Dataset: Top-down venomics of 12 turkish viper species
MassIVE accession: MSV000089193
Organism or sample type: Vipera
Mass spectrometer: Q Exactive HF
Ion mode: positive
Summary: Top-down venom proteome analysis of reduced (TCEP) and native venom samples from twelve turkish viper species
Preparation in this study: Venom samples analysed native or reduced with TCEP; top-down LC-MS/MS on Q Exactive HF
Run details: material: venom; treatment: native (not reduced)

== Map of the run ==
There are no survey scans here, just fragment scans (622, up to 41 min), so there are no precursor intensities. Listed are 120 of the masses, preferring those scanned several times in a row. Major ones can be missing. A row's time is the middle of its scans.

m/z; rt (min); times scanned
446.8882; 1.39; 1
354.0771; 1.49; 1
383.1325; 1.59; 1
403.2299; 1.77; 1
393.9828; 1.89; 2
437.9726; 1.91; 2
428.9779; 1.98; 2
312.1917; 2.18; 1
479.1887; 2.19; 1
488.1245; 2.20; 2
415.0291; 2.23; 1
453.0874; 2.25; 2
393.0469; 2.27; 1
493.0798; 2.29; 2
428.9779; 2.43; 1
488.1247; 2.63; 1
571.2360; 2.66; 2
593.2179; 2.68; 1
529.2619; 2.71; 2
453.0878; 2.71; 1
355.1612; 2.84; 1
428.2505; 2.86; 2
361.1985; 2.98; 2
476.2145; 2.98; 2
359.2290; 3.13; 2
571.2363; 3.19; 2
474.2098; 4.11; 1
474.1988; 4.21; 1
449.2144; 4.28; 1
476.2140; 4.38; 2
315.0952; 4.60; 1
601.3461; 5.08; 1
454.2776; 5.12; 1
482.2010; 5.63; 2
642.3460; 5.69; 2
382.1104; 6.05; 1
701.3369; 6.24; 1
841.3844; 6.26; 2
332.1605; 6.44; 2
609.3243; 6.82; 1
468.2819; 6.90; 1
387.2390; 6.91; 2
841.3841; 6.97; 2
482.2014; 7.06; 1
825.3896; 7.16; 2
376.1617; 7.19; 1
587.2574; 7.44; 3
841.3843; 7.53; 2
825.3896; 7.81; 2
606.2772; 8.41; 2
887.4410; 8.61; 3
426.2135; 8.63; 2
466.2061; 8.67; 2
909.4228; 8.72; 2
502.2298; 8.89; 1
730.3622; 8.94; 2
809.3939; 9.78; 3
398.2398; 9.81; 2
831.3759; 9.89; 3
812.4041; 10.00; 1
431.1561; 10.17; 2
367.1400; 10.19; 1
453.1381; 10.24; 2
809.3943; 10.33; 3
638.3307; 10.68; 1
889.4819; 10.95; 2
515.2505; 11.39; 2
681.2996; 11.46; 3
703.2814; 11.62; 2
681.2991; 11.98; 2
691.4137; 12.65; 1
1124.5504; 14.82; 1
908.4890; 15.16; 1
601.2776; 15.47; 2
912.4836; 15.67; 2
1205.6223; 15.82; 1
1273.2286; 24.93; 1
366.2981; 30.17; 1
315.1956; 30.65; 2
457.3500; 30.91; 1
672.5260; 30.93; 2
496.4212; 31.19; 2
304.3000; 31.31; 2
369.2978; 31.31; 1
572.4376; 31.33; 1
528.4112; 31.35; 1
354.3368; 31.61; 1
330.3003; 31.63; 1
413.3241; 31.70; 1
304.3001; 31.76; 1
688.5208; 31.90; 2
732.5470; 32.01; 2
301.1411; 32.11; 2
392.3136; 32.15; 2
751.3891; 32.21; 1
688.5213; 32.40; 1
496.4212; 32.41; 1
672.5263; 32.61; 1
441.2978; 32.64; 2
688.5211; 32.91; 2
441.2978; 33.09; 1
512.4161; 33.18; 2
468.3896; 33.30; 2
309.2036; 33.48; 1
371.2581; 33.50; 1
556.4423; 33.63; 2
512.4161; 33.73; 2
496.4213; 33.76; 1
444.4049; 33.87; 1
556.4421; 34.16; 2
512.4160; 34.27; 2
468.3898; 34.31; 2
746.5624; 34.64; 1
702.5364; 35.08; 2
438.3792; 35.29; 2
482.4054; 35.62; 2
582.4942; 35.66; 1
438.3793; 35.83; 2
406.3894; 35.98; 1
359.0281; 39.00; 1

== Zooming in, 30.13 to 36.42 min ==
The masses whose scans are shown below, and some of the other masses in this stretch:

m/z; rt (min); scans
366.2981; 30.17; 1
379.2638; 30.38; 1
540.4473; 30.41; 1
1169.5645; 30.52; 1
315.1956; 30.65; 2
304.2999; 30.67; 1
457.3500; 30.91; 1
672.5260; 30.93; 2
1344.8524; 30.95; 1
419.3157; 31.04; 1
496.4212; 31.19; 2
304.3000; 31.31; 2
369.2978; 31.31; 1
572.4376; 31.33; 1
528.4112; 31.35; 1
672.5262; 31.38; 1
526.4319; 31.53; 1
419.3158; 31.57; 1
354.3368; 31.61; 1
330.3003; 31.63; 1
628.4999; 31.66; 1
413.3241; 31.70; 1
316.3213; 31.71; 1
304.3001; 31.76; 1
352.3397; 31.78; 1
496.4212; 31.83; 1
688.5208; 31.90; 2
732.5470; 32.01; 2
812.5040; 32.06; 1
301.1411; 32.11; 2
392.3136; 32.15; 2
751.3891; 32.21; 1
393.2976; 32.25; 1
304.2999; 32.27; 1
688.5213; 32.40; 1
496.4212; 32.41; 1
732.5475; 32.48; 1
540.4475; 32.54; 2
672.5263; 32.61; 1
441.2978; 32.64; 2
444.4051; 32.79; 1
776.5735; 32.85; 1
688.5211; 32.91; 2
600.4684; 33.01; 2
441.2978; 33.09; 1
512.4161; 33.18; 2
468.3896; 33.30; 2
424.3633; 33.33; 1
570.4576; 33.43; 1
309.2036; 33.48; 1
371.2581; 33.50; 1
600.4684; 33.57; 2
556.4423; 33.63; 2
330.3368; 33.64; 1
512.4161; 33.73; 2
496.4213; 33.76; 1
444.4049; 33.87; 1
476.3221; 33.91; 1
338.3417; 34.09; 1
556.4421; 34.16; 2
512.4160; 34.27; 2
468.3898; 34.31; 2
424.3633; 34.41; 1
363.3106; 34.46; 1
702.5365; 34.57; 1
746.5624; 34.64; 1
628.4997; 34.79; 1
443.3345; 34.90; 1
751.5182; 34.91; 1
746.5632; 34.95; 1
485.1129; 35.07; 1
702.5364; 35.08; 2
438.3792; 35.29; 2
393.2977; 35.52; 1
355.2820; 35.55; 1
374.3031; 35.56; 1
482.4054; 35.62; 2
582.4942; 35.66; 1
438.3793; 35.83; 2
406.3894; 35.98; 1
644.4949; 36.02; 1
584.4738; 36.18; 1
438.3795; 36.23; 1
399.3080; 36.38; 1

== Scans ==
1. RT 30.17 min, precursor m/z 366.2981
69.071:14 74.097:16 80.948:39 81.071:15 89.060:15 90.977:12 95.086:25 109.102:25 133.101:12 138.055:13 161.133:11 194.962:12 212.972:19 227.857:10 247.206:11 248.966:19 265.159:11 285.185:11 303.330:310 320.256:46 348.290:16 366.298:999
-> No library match. Formula: undetermined. Low-mass fragments fit 109.102 C8H13+, 95.086 C7H11+, 74.097 C4H12N+.

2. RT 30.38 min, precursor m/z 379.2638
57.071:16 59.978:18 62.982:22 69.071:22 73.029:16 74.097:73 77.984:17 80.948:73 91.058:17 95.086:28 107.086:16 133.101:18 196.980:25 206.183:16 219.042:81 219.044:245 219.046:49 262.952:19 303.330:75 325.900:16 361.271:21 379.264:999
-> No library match. Formula: undetermined. Low-mass fragments fit 133.101 C10H13+, 107.086 C8H11+, 95.086 C7H11+, 74.097 C4H12N+, 73.029 C3H5O2+, 69.071 C5H9+, 57.071 C4H9+.

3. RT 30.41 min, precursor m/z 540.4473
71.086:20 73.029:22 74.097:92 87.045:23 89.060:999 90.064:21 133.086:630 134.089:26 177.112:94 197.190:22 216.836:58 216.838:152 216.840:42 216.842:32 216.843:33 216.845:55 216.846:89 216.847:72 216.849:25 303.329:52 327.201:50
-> [M+NH4]+ of C28H58O8; a weak lead is CCCCCCCCCCCCCCOCCOCCOCCOCCOCCOCCOCCO or something close to it. Estimated probability 0.56.

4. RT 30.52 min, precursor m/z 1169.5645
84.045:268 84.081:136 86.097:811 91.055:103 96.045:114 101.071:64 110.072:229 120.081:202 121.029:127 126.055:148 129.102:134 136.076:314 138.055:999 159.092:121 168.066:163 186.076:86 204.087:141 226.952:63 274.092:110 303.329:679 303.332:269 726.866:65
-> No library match. Formula: undetermined. Low-mass fragments fit 168.066 C8H10NO3+, 159.092 C10H11N2+, 138.055 C7H8NO2+, 136.076 C8H10NO+, 129.102 C6H13N2O+, 126.055 C6H8NO2+, 120.081 C8H10N+, 110.072 C5H8N3+, 101.071 C4H9N2O+, 96.045 C5H6NO+, 91.055 C7H7+, 86.097 C5H12N+, 84.081 C5H10N+, 84.045 C4H6NO+.

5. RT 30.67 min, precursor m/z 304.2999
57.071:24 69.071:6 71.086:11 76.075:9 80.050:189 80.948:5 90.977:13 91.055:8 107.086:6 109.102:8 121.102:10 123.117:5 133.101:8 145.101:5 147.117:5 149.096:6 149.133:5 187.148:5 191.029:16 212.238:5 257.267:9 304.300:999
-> [M]+ of C21H38N; a weak lead is Cetylpyridinium, CCCCCCCCCCCCCCCC[n+]1ccccc1 or something close to it. Estimated probability 0.63.
Annotated peaks: m/z 57.071 C4H9+; m/z 71.086 C5H11+; m/z 80.050 C5H6N+; m/z 91.055 C7H7+; m/z 109.102 C8H13+ loss of C13H25N; m/z 121.102 C9H13+ loss of C12H25N; m/z 133.101 C10H13+ loss of C11H25N; m/z 304.300 precursor
Candidates for C21H38N [M]+, with the chance of each: Cetylpyridinium, CCCCCCCCCCCCCCCC[n+]1ccccc1, p=0.43; not listed, p=0.57

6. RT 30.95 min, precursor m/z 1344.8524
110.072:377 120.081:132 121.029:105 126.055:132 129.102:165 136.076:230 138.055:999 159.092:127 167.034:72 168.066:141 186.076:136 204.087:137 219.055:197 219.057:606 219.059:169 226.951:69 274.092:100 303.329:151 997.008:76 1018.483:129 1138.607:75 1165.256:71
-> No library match. Formula: undetermined. Low-mass fragments fit 138.055 C7H8NO2+, 136.076 C8H10NO+, 129.102 C6H13N2O+, 126.055 C6H8NO2+, 120.081 C8H10N+, 110.072 C5H8N3+.

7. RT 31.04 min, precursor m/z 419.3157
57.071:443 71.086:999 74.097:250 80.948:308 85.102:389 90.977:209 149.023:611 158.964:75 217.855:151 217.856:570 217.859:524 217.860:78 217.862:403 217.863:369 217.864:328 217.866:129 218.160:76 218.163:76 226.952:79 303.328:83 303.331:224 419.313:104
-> Ion C26H43O4+, likely [M+H]+ of C26H42O4; structure open. Much of the strong signal is not assigned to this ion.

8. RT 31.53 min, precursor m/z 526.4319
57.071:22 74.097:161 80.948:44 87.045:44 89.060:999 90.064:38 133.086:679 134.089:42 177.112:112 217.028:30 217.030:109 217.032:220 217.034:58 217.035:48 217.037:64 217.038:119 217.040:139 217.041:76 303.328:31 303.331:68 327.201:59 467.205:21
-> Tentative composition C27H60NO8+. Estimated probability 0.62.
Annotated peaks: m/z 87.045 C4H7O2+
Candidates for C27H56O8 [M+NH4]+, with the chance of each: CCCCCCCCCCCCCOCCOCCOCCOCCOCCOCCOCCO, p=0.12; CC(C)CCCCCCCCCCOCCOCCOCCOCCOCCOCCOCCO, p=0.03; CCCCCCCCCCCC(C)OCCOCCOCCOCCOCCOCCOCCO (in silico), p=0.03; not listed, p=0.82

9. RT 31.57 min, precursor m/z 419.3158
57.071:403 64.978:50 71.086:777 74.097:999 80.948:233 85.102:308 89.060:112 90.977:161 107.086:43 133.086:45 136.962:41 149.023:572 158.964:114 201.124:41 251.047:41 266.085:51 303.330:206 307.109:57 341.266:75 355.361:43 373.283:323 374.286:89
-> Ion C26H43O4+, likely [M+H]+ of C26H42O4; structure open. Estimated probability 0.95.
Annotated peaks: m/z 57.071 C4H9+; m/z 71.086 C5H11+; m/z 85.102 C6H13+; m/z 107.086 C8H11+; m/z 149.023 C8H5O3+
Candidates for C26H42O4 [M+H]+, with the chance of each: Diisononyl phthalate, CC(C)CCCCCCOC(=O)c1ccccc1C(=O)OCCCCCCC(C)C, p=0.25; Maxacalcitol, C=C1C(=CC=C2CCCC3(C)C2CCC3C(C)OCCC(C)(C)O)CC(O)CC1O, p=0.18; Bis(3,5,5-trimethylhexyl) phthalate, CC(CCOC(=O)c1ccccc1C(=O)OCCC(C)CC(C)(C)C)CC(C)(C)C, p=0.07; CC(C)CCCCCCCOC(=O)c1ccccc1C(=O)OCCCCCC(C)C, p=0.05; bis(3,3,5-trimethylhexyl) benzene-1,2-dicarboxylate, CC(C)CC(C)(C)CCOC(=O)c1ccccc1C(=O)OCCC(C)(C)CC(C)C, p=0.03; not listed, p=0.42

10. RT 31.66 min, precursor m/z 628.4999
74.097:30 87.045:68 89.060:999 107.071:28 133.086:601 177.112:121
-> [M+NH4]+ of C32H66O10; a weak lead is CCCCCCCCCCCCCCOCCOCCOCCOCCOCCOCCOCCOCCOCCO or something close to it. Estimated probability 0.66. Likely class: Organooxygen compounds.
Annotated peaks: m/z 87.045 C4H7O2+; m/z 89.060 C4H9O2+; m/z 133.086 C6H13O3+; m/z 177.112 C8H17O4+

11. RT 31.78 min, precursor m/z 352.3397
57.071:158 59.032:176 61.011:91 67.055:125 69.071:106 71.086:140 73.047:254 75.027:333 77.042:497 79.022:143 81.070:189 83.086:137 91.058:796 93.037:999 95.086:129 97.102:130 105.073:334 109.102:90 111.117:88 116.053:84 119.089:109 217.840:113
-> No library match. Formula: undetermined. Low-mass fragments fit 111.117 C8H15+, 109.102 C8H13+, 97.102 C7H13+, 95.086 C7H11+, 83.086 C6H11+, 81.070 C6H9+, 71.086 C5H11+, 69.071 C5H9+, 67.055 C5H7+.

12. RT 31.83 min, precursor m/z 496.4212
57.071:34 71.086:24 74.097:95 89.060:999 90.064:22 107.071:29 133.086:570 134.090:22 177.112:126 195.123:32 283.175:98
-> Ion C26H58NO7+, likely [M+NH4]+ of C26H54O7; structure open. Estimated probability 0.90.
Annotated peaks: m/z 283.175 C12H27O7+

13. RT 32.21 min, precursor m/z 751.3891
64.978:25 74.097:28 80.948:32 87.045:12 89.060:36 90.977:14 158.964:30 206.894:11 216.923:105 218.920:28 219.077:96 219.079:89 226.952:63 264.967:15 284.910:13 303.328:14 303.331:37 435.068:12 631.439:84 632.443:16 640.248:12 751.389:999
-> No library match. Formula: undetermined. Low-mass fragments fit 89.060 C4H9O2+, 87.045 C4H7O2+, 74.097 C4H12N+.

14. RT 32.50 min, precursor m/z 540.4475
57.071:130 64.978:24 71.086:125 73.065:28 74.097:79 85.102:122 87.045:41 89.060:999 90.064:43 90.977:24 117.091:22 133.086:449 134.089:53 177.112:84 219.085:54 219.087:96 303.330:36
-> [M+NH4]+ of C28H58O8; a weak lead is CCCCCCCCCCCCCCOCCOCCOCCOCCOCCOCCOCCO or something close to it. Estimated probability 0.52.
Annotated peaks: m/z 57.071 C4H9+; m/z 71.086 C5H11+; m/z 85.102 C6H13+; m/z 87.045 C4H7O2+; m/z 219.087 C9H15O6+
Candidates for C28H58O8 [M+NH4]+, with the chance of each: CCCCCCCCCCCCCCOCCOCCOCCOCCOCCOCCOCCO, p=0.36; not listed, p=0.64

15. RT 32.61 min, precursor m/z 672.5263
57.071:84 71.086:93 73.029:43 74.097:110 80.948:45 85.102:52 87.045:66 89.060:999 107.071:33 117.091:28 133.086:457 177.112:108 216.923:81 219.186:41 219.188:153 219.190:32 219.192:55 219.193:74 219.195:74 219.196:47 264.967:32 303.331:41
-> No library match. Formula: undetermined. Low-mass fragments fit 133.086 C6H13O3+, 89.060 C4H9O2+, 87.045 C4H7O2+, 85.102 C6H13+, 74.097 C4H12N+, 71.086 C5H11+.

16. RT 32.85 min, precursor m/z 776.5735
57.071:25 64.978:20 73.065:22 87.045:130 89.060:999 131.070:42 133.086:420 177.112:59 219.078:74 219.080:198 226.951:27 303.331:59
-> Tentative composition C38H82NO14+. Estimated probability 0.59.
Annotated peaks: m/z 87.045 C4H7O2+; m/z 89.060 C4H9O2+; m/z 131.070 C6H11O3+; m/z 133.086 C6H13O3+; m/z 177.112 C8H17O4+
Candidates for C38H78O14 [M+NH4]+, with the chance of each: CCCCCCCCCCCCOCCOCCOCCOCCOCCOCCOCCOCCOCCOCCOCCOCCOCCO, p=0.46; not listed, p=0.54

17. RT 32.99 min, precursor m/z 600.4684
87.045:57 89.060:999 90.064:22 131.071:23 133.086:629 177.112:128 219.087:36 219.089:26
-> Likely Polidocanol, CCCCCCCCCCCCOCCOCCOCCOCCOCCOCCOCCOCCOCCO or a close isomer (C30H62O10, [M+NH4]+). Estimated probability 0.85.
Annotated peaks: m/z 87.045 C4H7O2+; m/z 89.060 C4H9O2+; m/z 133.086 C6H13O3+; m/z 177.112 C8H17O4+

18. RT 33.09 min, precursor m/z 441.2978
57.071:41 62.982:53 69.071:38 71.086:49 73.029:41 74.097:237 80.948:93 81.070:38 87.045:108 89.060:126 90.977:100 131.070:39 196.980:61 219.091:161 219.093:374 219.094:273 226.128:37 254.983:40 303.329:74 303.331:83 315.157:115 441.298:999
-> Ion formula C26H42NaO4+; adduct and structure open. A better scan would help confirm this.

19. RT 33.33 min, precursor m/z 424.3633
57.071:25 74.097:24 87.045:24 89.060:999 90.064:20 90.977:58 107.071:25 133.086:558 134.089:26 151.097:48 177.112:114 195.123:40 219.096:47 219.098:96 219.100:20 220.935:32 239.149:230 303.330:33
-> Likely Laureth-5, CCCCCCCCCCCCOCCOCCOCCOCCOCCO or a close isomer (C22H46O6, [M+NH4]+). Estimated probability 0.77.
Annotated peaks: m/z 151.097 C6H15O4+; m/z 195.123 C8H19O5+; m/z 239.149 C10H23O6+ loss of C12H27N
Candidates for C22H46O6 [M+NH4]+, with the chance of each: Laureth-5, CCCCCCCCCCCCOCCOCCOCCOCCOCCO, p=0.48; CCCCCCCCCCC(C)OCCOCCOCCOCCOCCO, p=0.17; CCCCCCCCCC(CC)OCCOCCOCCOCCOCCO, p=0.09; CCCCCCCC(CCCC)OCCOCCOCCOCCOCCO, p=0.04; not listed, p=0.22

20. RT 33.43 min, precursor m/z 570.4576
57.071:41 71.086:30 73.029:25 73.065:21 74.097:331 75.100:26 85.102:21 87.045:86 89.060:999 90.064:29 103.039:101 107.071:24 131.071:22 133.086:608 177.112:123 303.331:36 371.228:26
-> Tentative composition C29H64NO9+. Estimated probability 0.83.
Annotated peaks: m/z 57.071 C4H9+; m/z 87.045 C4H7O2+; m/z 89.060 C4H9O2+; m/z 103.039 C4H7O3+; m/z 133.086 C6H13O3+; m/z 177.112 C8H17O4+

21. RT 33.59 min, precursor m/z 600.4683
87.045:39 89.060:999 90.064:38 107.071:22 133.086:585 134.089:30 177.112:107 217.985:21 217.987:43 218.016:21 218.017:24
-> Likely Polidocanol, CCCCCCCCCCCCOCCOCCOCCOCCOCCOCCOCCOCCOCCO or a close isomer (C30H62O10, [M+NH4]+). Estimated probability 0.85.
Annotated peaks: m/z 89.060 C4H9O2+; m/z 133.086 C6H13O3+; m/z 177.112 C8H17O4+

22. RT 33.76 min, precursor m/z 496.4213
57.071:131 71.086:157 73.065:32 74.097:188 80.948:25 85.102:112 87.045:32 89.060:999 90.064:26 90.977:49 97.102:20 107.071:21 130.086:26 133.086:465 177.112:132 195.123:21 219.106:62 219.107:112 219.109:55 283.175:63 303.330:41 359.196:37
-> [M+NH4]+ of C26H54O7; a weak lead is 3,6,9,12,15,18-Hexaoxadotriacontan-1-ol, CCCCCCCCCCCCCCOCCOCCOCCOCCOCCOCCO or something close to it. Estimated probability 0.56.
Annotated peaks: m/z 57.071 C4H9+; m/z 71.086 C5H11+; m/z 85.102 C6H13+; m/z 283.175 C12H27O7+

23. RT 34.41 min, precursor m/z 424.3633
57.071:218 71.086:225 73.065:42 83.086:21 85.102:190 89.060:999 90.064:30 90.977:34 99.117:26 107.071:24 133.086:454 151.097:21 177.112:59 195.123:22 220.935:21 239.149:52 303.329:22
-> [M+NH4]+ of C22H46O6; a weak lead is Laureth-5, CCCCCCCCCCCCOCCOCCOCCOCCOCCO or something close to it. Estimated probability 0.69.
Annotated peaks: m/z 57.071 C4H9+; m/z 71.086 C5H11+; m/z 73.065 C4H9O+; m/z 85.102 C6H13+; m/z 239.149 C10H23O6+ loss of C12H27N

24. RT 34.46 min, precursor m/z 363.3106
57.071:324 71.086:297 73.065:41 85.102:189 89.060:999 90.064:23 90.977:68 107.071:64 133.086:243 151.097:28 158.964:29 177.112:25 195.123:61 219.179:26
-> Likely 3,6,9,12-Tetraoxatetracosan-1-ol, CCCCCCCCCCCCOCCOCCOCCOCCO or a close isomer (C20H42O5, [M+H]+). Estimated probability 0.89.
Annotated peaks: m/z 57.071 C4H9+; m/z 71.086 C5H11+; m/z 73.065 C4H9O+; m/z 85.102 C6H13+; m/z 107.071 C4H11O3+; m/z 195.123 C8H19O5+ loss of C12H24

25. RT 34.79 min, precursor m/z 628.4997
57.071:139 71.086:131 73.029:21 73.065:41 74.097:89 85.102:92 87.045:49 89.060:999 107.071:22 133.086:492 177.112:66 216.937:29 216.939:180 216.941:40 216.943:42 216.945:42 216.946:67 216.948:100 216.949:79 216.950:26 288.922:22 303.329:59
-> [M+NH4]+ of C32H66O10; a weak lead is CCCCCCCCCCCCCCOCCOCCOCCOCCOCCOCCOCCOCCOCCO or something close to it. Estimated probability 0.51.
Annotated peaks: m/z 57.071 C4H9+; m/z 71.086 C5H11+; m/z 73.065 C4H9O+; m/z 85.102 C6H13+; m/z 87.045 C4H7O2+; m/z 89.060 C4H9O2+; m/z 133.086 C6H13O3+; m/z 177.112 C8H17O4+
Candidates for C32H66O10 [M+NH4]+, with the chance of each: CCCCCCCCCCCCCCOCCOCCOCCOCCOCCOCCOCCOCCOCCO, p=0.31; not listed, p=0.69

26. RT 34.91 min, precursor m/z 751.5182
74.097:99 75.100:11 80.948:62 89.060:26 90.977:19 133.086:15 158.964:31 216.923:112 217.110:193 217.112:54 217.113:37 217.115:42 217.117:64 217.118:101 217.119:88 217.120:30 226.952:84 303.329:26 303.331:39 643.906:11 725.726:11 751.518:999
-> Tentative composition C37H76NaO13+. Another ion of the same compound would help confirm this.

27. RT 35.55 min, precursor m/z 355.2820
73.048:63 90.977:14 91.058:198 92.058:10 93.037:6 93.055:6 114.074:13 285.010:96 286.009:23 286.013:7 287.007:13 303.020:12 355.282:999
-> Likely siloxane background ion. Estimated probability 0.95.

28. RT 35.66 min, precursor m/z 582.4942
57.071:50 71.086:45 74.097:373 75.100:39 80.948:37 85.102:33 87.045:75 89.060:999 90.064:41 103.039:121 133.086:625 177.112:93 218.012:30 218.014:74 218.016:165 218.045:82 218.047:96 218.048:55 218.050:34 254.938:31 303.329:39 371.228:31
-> Tentative composition C31H68NO8+. Estimated probability 0.77.
Annotated peaks: m/z 57.071 C4H9+; m/z 71.086 C5H11+; m/z 87.045 C4H7O2+; m/z 103.039 C4H7O3+

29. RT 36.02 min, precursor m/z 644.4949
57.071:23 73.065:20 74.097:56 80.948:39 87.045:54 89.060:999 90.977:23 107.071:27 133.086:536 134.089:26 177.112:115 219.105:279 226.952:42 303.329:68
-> [M+NH4]+ of C32H66O11; a weak lead is CCCCCCCCCCCCOCCOCCOCCOCCOCCOCCOCCOCCOCCOCCO or something close to it. Estimated probability 0.51.
Annotated peaks: m/z 87.045 C4H7O2+; m/z 89.060 C4H9O2+; m/z 133.086 C6H13O3+; m/z 177.112 C8H17O4+
Candidates for C32H66O11 [M+NH4]+, with the chance of each: CCCCCCCCCCCCOCCOCCOCCOCCOCCOCCOCCOCCOCCOCCO, p=0.36; not listed, p=0.64

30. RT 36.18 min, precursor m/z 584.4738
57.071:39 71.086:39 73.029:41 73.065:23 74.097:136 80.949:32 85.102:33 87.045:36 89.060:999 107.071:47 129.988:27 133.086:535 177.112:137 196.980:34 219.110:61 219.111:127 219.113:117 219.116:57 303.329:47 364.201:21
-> [M+NH4]+ of C30H62O9; a weak lead is CCCCCCCCCCCCCCOCCOCCOCCOCCOCCOCCOCCOCCO or something close to it. Estimated probability 0.52. Likely class: Organooxygen compounds.
Annotated peaks: m/z 73.029 C3H5O2+; m/z 89.060 C4H9O2+; m/z 107.071 C4H11O3+; m/z 133.086 C6H13O3+; m/z 177.112 C8H17O4+
Candidates for C30H62O9 [M+NH4]+, with the chance of each: CCCCCCCCCCCCCCOCCOCCOCCOCCOCCOCCOCCOCCO, p=0.43; not listed, p=0.57

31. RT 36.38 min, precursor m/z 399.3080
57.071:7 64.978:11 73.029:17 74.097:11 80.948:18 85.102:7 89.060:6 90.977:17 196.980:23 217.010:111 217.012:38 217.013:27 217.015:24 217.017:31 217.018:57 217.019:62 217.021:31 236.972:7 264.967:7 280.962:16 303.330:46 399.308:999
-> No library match. Formula: undetermined. Low-mass fragments fit 89.060 C4H9O2+, 85.102 C6H13+, 74.097 C4H12N+, 73.029 C3H5O2+.

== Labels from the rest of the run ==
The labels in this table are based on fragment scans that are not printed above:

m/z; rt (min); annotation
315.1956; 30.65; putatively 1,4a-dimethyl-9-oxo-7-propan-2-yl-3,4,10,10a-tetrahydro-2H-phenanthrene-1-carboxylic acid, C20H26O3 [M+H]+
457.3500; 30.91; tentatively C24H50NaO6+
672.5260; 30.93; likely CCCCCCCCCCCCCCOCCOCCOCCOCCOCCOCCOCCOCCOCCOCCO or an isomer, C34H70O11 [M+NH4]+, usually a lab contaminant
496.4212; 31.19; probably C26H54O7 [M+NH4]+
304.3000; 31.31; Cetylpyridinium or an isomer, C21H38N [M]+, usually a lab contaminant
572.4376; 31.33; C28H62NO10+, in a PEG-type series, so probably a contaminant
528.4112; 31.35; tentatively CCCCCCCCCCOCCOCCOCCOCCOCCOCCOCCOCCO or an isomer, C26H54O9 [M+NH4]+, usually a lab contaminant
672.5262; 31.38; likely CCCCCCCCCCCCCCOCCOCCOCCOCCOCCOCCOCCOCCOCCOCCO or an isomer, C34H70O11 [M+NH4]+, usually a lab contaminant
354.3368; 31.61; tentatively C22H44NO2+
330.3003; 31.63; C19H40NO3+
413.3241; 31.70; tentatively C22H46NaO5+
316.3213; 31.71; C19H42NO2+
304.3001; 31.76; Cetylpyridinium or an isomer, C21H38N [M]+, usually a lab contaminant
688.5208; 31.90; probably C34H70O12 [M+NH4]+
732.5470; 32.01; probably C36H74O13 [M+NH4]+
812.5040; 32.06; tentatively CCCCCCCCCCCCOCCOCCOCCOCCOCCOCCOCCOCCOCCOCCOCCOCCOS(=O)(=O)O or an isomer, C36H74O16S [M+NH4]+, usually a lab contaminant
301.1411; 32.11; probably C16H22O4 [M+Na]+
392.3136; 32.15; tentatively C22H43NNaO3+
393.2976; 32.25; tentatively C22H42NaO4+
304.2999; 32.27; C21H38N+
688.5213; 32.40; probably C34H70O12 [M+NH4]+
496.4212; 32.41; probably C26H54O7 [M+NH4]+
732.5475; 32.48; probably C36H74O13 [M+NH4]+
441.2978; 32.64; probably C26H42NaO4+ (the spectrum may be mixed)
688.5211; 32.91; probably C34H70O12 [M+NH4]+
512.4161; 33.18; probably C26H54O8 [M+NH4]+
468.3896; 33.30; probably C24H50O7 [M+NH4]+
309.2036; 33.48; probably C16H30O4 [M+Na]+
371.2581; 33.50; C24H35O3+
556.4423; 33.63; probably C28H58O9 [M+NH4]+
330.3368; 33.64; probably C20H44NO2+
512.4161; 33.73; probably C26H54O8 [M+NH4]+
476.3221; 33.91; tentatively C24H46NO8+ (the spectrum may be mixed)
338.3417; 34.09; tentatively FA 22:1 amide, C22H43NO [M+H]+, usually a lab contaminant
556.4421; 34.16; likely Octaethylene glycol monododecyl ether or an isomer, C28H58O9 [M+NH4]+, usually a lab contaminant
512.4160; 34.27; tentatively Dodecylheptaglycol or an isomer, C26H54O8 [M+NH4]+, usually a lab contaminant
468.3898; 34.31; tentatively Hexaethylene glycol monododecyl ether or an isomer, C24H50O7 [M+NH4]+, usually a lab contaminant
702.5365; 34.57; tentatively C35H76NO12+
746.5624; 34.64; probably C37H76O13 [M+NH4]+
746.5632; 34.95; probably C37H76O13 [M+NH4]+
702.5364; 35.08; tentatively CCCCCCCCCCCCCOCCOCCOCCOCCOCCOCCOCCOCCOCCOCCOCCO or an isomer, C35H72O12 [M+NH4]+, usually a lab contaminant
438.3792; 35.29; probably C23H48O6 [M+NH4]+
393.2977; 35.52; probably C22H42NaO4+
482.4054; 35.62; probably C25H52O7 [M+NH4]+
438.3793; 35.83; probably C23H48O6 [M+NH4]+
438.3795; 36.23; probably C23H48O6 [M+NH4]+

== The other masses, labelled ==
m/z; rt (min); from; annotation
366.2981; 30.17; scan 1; unlabelled
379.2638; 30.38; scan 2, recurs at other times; unlabelled (perhaps background, or a peak's tail)
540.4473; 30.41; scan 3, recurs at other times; tentatively CCCCCCCCCCCCCCOCCOCCOCCOCCOCCOCCOCCO or an isomer, C28H58O8 [M+NH4]+, usually a lab contaminant (perhaps background, or a peak's tail)
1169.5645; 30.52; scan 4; unlabelled
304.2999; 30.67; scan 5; tentatively Cetylpyridinium or an isomer, C21H38N [M]+, usually a lab contaminant
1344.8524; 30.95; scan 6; unlabelled
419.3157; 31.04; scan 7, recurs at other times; probably C26H42O4 [M+H]+ (the spectrum may be mixed) (perhaps background, or a peak's tail)
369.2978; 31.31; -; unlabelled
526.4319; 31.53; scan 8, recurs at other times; tentatively C27H60NO8+ (perhaps background, or a peak's tail)
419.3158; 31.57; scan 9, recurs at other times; probably C26H42O4 [M+H]+ (perhaps background, or a peak's tail)
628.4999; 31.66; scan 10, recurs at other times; tentatively CCCCCCCCCCCCCCOCCOCCOCCOCCOCCOCCOCCOCCOCCO or an isomer, C32H66O10 [M+NH4]+, usually a lab contaminant (perhaps background, or a peak's tail)
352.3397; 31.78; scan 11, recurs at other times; unlabelled (perhaps background, or a peak's tail)
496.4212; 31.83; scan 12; probably C26H54O7 [M+NH4]+
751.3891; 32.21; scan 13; unlabelled
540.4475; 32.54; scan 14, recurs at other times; tentatively CCCCCCCCCCCCCCOCCOCCOCCOCCOCCOCCOCCO or an isomer, C28H58O8 [M+NH4]+, usually a lab contaminant (perhaps background, or a peak's tail)
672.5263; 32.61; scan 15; unlabelled
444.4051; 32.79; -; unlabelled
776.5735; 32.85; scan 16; tentatively C38H82NO14+
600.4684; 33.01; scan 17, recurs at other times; likely Polidocanol or an isomer, C30H62O10 [M+NH4]+, usually a lab contaminant (perhaps background, or a peak's tail)
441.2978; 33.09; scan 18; probably C26H42NaO4+
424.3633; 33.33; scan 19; likely Laureth-5 or an isomer, C22H46O6 [M+NH4]+, usually a lab contaminant
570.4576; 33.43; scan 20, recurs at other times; tentatively C29H64NO9+ (perhaps background, or a peak's tail)
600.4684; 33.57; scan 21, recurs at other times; likely Polidocanol or an isomer, C30H62O10 [M+NH4]+, usually a lab contaminant (perhaps background, or a peak's tail)
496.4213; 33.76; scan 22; tentatively 3,6,9,12,15,18-Hexaoxadotriacontan-1-ol or an isomer, C26H54O7 [M+NH4]+, usually a lab contaminant
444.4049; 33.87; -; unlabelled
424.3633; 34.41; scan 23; tentatively Laureth-5 or an isomer, C22H46O6 [M+NH4]+, usually a lab contaminant
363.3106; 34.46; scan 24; likely 3,6,9,12-Tetraoxatetracosan-1-ol or an isomer, C20H42O5 [M+H]+, usually a lab contaminant
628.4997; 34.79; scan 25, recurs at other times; tentatively CCCCCCCCCCCCCCOCCOCCOCCOCCOCCOCCOCCOCCOCCO or an isomer, C32H66O10 [M+NH4]+, usually a lab contaminant (perhaps background, or a peak's tail)
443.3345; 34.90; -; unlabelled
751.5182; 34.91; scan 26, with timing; probably [M+Na]+ of the molecule that gives 746.5632 (C37H76O13)
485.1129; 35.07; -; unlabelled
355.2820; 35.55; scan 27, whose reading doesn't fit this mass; unlabelled
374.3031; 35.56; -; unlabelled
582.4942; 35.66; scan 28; tentatively C31H68NO8+
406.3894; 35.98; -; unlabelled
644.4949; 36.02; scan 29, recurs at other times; tentatively CCCCCCCCCCCCOCCOCCOCCOCCOCCOCCOCCOCCOCCOCCO or an isomer, C32H66O11 [M+NH4]+, usually a lab contaminant (perhaps background, or a peak's tail)
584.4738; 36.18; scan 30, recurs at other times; tentatively CCCCCCCCCCCCCCOCCOCCOCCOCCOCCOCCOCCOCCO or an isomer, C30H62O9 [M+NH4]+, usually a lab contaminant (perhaps background, or a peak's tail)
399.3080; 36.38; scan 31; unlabelled

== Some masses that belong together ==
- At 34.95 min, 2 masses probably come from one molecule, C37H76O13: 746.5632 [M+NH4]+ and 751.5182 [M+Na]+.